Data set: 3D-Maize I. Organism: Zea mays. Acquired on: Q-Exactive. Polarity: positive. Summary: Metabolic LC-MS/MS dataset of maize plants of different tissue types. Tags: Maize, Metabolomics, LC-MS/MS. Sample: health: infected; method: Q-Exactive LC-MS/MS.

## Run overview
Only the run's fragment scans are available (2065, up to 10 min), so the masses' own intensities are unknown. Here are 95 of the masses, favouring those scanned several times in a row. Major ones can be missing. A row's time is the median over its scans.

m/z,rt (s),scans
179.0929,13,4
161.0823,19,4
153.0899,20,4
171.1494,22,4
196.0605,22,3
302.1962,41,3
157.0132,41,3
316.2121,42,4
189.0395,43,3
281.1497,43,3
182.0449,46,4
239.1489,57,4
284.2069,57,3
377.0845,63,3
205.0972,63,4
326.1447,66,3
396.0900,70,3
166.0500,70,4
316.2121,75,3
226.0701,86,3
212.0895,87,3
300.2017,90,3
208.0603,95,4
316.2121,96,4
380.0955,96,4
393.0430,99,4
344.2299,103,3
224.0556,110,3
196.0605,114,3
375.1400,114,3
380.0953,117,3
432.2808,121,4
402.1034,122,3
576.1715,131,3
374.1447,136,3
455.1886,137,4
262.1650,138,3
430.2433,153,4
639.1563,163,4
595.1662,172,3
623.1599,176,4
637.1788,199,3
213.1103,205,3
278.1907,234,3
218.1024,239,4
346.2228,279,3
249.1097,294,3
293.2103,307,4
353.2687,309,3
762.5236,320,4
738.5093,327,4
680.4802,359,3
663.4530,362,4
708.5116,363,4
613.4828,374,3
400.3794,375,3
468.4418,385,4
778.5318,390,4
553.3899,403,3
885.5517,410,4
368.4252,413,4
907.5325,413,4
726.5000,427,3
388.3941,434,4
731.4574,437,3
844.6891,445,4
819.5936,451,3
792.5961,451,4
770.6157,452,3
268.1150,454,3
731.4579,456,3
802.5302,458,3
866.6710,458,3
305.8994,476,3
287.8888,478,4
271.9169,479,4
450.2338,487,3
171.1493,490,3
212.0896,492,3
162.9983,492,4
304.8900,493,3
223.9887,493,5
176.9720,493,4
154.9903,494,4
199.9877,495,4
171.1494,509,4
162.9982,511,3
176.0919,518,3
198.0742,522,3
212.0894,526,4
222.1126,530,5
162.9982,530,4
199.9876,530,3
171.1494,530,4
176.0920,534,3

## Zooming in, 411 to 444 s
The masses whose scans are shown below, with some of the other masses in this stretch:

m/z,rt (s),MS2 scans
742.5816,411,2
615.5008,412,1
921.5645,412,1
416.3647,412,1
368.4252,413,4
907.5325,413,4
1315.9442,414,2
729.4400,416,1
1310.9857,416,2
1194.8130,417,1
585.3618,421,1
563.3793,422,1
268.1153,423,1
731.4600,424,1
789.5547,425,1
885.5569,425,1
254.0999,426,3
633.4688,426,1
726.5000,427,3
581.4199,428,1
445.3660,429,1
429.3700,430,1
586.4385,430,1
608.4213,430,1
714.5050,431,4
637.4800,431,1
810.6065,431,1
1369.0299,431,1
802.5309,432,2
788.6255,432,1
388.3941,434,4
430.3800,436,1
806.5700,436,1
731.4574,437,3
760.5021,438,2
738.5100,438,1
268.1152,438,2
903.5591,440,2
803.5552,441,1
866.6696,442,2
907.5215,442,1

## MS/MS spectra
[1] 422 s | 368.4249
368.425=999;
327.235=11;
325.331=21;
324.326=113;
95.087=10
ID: Ion formula probably C25H54N+. This scan alone may not settle the call.

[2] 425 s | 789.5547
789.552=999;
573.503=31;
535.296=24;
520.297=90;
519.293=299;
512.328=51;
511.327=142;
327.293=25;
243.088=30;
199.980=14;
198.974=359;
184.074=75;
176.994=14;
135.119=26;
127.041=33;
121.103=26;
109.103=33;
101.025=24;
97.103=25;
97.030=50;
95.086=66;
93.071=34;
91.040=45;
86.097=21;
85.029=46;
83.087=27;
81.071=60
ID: Fragments with one fitting formula: 95.086 C7H11+, 91.040 C3H7O3+, 86.097 C5H12N+, 85.029 C4H5O2+. No formula scored well. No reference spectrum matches.

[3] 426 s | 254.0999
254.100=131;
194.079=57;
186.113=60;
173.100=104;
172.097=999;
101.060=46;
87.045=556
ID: Tentatively 2-[acetyl(2-acetyloxyethyl)amino]ethyl acetate, CC(=O)OCCN(CCOC(C)=O)C(C)=O (C10H17NO5, [M+Na]+).
Possible structures for C10H17NO5 [M+Na]+ (probability):
- 2-[acetyl(2-acetyloxyethyl)amino]ethyl acetate, CC(=O)OCCN(CCOC(C)=O)C(C)=O (0.65)
- none of these (0.35)
Fragment ions:
- m/z 87.045 C4H7O2+ (loss of C6H10NNaO3)
- m/z 101.060 C5H9O2+ (loss of C5H8NNaO3)
- m/z 172.097 C8H14NO3+ (loss of C2H3NaO2)
- m/z 186.113 C9H16NO3+ (loss of CHNaO2)
- m/z 194.079 C8H13NNaO3+ (loss of C2H4O2)
- m/z 254.100 C10H17NNaO5+ (precursor)

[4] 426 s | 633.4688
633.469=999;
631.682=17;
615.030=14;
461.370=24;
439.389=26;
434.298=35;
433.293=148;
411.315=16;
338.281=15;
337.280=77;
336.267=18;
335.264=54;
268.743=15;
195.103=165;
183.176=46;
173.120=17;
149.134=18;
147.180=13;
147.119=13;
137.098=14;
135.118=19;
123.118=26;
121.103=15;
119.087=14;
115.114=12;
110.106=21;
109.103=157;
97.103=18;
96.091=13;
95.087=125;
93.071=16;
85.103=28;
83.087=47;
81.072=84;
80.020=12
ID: Ion formula probably C36H66NaO7+.

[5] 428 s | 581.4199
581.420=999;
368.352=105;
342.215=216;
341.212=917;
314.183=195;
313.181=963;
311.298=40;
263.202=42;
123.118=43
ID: Ion formula probably C37H57O5+. This scan alone may not settle the call.
Fragment ions:
- m/z 123.118 C9H15+
- m/z 263.202 C17H27O2+
- m/z 313.181 C20H25O3+
- m/z 341.212 C22H29O3+
- m/z 581.420 C37H57O5+ (precursor)

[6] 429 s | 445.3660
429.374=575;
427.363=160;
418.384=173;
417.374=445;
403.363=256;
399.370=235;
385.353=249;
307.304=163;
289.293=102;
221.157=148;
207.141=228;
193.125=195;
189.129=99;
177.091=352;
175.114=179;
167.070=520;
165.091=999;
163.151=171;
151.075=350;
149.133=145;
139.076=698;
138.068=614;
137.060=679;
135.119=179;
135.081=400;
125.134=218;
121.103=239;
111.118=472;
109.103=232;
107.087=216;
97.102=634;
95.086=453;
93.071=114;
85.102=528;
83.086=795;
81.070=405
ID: Ion formula probably C29H49O3+. This scan alone may not settle the call.
Fragment ions:
- m/z 81.070 C6H9+
- m/z 83.086 C6H11+
- m/z 85.102 C6H13+
- m/z 93.071 C7H9+
- m/z 95.086 C7H11+
- m/z 97.102 C7H13+
- m/z 135.081 C9H11O+
- m/z 137.060 C8H9O2+
- m/z 138.068 C8H10O2+•
- m/z 139.076 C8H11O2+
- m/z 149.133 C11H17+
- m/z 151.075 C9H11O2+
- m/z 165.091 C10H13O2+
- m/z 167.070 C9H11O3+
- m/z 177.091 C11H13O2+
- m/z 417.374 C28H49O2+ (loss of CO)

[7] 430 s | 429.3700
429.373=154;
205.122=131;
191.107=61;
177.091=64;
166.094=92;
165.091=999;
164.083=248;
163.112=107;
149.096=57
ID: Ion C29H49O2+, likely [M+H]+ of C29H48O2; structure open.
Fragment ions:
- m/z 149.096 C10H13O+
- m/z 163.112 C11H15O+
- m/z 164.083 C10H12O2+•
- m/z 165.091 C10H13O2+
- m/z 177.091 C11H13O2+
- m/z 191.107 C12H15O2+
- m/z 205.122 C13H17O2+
- m/z 429.373 C29H49O2+ (precursor)

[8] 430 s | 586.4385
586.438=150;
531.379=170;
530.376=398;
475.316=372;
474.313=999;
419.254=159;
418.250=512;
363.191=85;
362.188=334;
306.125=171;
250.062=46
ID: Ion C36H61NO3P+, likely [M+H]+ of C36H60NO3P; structure open. Likely class: Benzene and substituted derivatives.
Possible structures for C36H60NO3P [M+H]+ (probability):
- CCCCN(CCCC)P(=O)(Oc1ccc(C(C)(C)C)cc1C(C)(C)C)Oc1ccc(C(C)(C)C)cc1C(C)(C)C (in silico) (0.11)
- CC(C)(C)c1cc(C(C)(C)C)c(OP(N)(=O)Oc2c(C(C)(C)C)cc(C(C)(C)C)cc2C(C)(C)C)c(C(C)(C)C)c1 (in silico) (0.03)
- none of these (0.86)
Fragment ions:
- m/z 250.062 C12H13NO3P+
- m/z 306.125 C16H21NO3P+
- m/z 362.188 C20H29NO3P+
- m/z 418.250 C24H37NO3P+ (loss of C12H24)
- m/z 474.313 C28H45NO3P+ (loss of C8H16)
- m/z 530.376 C32H53NO3P+ (loss of C4H8)
- m/z 586.438 C36H61NO3P+ (precursor)

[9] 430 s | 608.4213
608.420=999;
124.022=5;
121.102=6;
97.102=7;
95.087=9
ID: Comes out with scan 8, and the two masses fit one molecule, C36H60NO3P, as [M+H]+ there and [M+Na]+ here. That would make the ion C36H60NNaO3P+.
Fragment ions:
- m/z 95.087 C7H11+
- m/z 97.102 C7H13+
- m/z 121.102 C9H13+
- m/z 608.420 C36H60NNaO3P+ (precursor)

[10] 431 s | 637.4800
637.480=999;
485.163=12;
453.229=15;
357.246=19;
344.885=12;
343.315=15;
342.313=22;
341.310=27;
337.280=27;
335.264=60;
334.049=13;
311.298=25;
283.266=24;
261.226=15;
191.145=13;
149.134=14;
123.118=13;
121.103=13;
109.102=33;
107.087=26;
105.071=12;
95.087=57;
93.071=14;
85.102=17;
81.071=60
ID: Ion formula probably C39H66NaO5+. This scan alone may not settle the call.

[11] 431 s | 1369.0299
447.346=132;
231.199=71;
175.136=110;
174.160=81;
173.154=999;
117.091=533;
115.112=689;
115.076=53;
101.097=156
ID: Fragments with one fitting formula: 174.160 C8H20N3O+, 117.091 C6H13O2+, 115.112 C7H15O+, 115.076 C6H11O2+, 101.097 C6H13O+. No formula scored well. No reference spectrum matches.

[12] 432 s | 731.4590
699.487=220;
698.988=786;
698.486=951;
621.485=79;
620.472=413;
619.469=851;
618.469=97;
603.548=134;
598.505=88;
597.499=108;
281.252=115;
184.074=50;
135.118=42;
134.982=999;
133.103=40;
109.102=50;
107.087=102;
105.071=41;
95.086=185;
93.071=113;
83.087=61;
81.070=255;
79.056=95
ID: Fragments with one fitting formula: 95.086 C7H11+, 83.087 C6H11+, 81.070 C6H9+. No formula scored well. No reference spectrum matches.

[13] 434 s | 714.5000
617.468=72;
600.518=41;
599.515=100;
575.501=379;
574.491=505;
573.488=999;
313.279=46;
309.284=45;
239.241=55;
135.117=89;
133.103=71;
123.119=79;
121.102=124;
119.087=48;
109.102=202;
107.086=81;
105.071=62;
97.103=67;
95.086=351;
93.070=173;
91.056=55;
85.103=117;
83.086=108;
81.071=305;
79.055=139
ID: Fragments with one fitting formula: 135.117 C10H15+, 121.102 C9H13+, 109.102 C8H13+, 107.086 C8H11+, 95.086 C7H11+, 93.070 C7H9+, 83.086 C6H11+, 79.055 C6H7+. No formula scored well. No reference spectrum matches.

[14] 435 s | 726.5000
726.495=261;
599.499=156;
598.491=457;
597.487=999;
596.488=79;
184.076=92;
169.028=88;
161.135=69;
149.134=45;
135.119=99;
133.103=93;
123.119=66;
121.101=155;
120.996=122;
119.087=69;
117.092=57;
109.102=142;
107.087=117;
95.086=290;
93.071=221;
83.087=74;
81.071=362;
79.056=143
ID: The ion is C38H74NNaO8P+. This ion alone may not settle the call.
Fragment ions:
- m/z 81.071 C6H9+
- m/z 95.086 C7H11+
- m/z 109.102 C8H13+
- m/z 121.101 C9H13+
- m/z 149.134 C11H17+
- m/z 184.076 C12H10NO+

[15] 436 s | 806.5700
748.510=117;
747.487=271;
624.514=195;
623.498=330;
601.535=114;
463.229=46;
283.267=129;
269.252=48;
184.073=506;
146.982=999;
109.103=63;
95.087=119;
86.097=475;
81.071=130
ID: Ion formula probably C44H82NNaO8P+. Likely class: Glycerophospholipids.
Fragment ions:
- m/z 86.097 C5H12N+
- m/z 95.087 C7H11+
- m/z 146.982 C2H5NaO4P+

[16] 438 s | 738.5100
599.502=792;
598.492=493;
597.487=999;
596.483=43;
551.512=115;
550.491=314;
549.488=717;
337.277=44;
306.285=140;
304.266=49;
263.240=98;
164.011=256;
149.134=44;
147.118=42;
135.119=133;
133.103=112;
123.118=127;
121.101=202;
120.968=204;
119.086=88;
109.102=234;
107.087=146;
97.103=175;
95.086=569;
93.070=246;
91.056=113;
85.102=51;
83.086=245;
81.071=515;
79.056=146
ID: [M+H]+ of PE 36:5, C41H72NO8P (rule-based lipid annotation). Only the total of carbons and double bonds is known.
Fragment ions:
- m/z 81.071 C6H9+
- m/z 83.086 C6H11+
- m/z 93.070 C7H9+
- m/z 95.086 C7H11+
- m/z 109.102 C8H13+
- m/z 119.086 C9H11+
- m/z 120.968 C2H2O4P+
- m/z 121.101 C9H13+
- m/z 147.118 C11H15+
- m/z 164.011 C4H7NO4P+
- m/z 304.266 C20H34NO+
- m/z 549.488 C35H65O4+ (loss of C6H8NO4P)
- m/z 596.483 C35H67NO4P+ (loss of C6H6O4)
- m/z 599.502 C39H67O4+ (loss of C2H6NO4P)

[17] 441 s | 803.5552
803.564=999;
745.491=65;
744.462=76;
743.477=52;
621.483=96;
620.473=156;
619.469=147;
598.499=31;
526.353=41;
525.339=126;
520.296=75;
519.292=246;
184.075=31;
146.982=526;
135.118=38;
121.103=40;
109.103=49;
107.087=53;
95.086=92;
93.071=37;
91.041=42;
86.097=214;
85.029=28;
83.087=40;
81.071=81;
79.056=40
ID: Fragments with one fitting formula: 95.086 C7H11+, 86.097 C5H12N+, 85.029 C4H5O2+, 81.071 C6H9+. No formula scored well. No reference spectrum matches.

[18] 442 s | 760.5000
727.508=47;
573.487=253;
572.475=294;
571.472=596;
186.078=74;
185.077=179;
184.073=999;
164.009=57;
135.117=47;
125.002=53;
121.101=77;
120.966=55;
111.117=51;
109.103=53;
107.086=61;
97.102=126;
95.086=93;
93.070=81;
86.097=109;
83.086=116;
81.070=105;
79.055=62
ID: Fragments with one fitting formula: 121.101 C9H13+, 111.117 C8H15+, 107.086 C8H11+, 97.102 C7H13+, 95.086 C7H11+, 93.070 C7H9+, 86.097 C5H12N+, 83.086 C6H11+, 81.070 C6H9+, 79.055 C6H7+. No formula scored well. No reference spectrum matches.

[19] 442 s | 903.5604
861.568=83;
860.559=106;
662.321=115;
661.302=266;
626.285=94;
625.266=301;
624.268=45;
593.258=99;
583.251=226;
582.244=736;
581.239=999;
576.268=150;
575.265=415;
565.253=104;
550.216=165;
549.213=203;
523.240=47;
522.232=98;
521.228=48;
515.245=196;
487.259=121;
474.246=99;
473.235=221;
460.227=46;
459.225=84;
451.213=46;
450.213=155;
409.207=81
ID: Ion formula probably C55H75N4O7+. This spectrum alone may not be enough to confirm it.
Fragment ions:
- m/z 409.207 C19H29N4O6+
- m/z 450.213 C21H30N4O7+•
- m/z 459.225 C23H31N4O6+
- m/z 460.227 C32H30NO2+
- m/z 474.246 C33H32NO2+
- m/z 521.228 C29H33N2O7+
- m/z 549.213 C32H29N4O5+
- m/z 575.265 C35H35N4O4+
- m/z 581.239 C33H33N4O6+
- m/z 593.258 C37H37O7+
- m/z 625.266 C35H37N4O7+
- m/z 626.285 C36H40N3O7+
- m/z 661.302 C39H41N4O6+
- m/z 662.321 C40H44N3O6+
- m/z 860.559 C54H74N3O6+ (loss of HNCO)

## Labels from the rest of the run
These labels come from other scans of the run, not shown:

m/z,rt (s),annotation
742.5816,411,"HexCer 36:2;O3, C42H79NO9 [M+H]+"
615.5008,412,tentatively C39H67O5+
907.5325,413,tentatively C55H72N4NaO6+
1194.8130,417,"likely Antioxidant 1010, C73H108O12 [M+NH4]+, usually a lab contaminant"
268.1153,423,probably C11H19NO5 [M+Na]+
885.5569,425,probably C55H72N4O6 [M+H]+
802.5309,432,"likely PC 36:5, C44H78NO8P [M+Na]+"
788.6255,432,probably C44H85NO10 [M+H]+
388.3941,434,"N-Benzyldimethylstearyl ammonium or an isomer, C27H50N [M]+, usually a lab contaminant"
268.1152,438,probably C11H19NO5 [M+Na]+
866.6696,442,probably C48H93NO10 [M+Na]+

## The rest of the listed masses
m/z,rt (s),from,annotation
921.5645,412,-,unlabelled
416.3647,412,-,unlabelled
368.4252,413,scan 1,tentatively C25H54N+
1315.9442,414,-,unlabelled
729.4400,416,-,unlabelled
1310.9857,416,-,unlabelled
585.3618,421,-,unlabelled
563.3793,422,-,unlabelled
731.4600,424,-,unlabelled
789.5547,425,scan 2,unlabelled
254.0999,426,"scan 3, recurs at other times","tentatively 2-[acetyl(2-acetyloxyethyl)amino]ethyl acetate, C10H17NO5 [M+Na]+, usually a lab contaminant (perhaps background, or a peak's tail)"
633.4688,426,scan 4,tentatively C36H66NaO7+
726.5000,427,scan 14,probably C38H74NNaO8P+
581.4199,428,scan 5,tentatively C37H57O5+
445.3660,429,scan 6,tentatively C29H49O3+
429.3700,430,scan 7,probably C29H48O2 [M+H]+
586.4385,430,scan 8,probably C36H60NO3P [M+H]+
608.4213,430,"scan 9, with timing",probably [M+Na]+ of the molecule that gives 586.4385 (C36H60NO3P)
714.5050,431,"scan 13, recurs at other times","unlabelled (perhaps background, or a peak's tail)"
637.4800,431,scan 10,tentatively C39H66NaO5+
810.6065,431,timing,probably [M+Na]+ of the molecule that gives 788.6255 (C44H85NO10)
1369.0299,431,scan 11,unlabelled
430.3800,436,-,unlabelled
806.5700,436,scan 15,tentatively C44H82NNaO8P+
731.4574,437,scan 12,unlabelled
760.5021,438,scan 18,unlabelled
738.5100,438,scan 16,"PE 36:5, C41H72NO8P [M+H]+"
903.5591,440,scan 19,tentatively C55H75N4O7+
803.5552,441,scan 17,unlabelled
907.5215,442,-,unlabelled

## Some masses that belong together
- At 430 s, 2 masses probably come from one molecule, C36H60NO3P: 586.4385 [M+H]+ and 608.4213 [M+Na]+.
- At 432 s, 2 masses probably come from one molecule, C44H85NO10: 788.6255 [M+H]+ and 810.6065 [M+Na]+.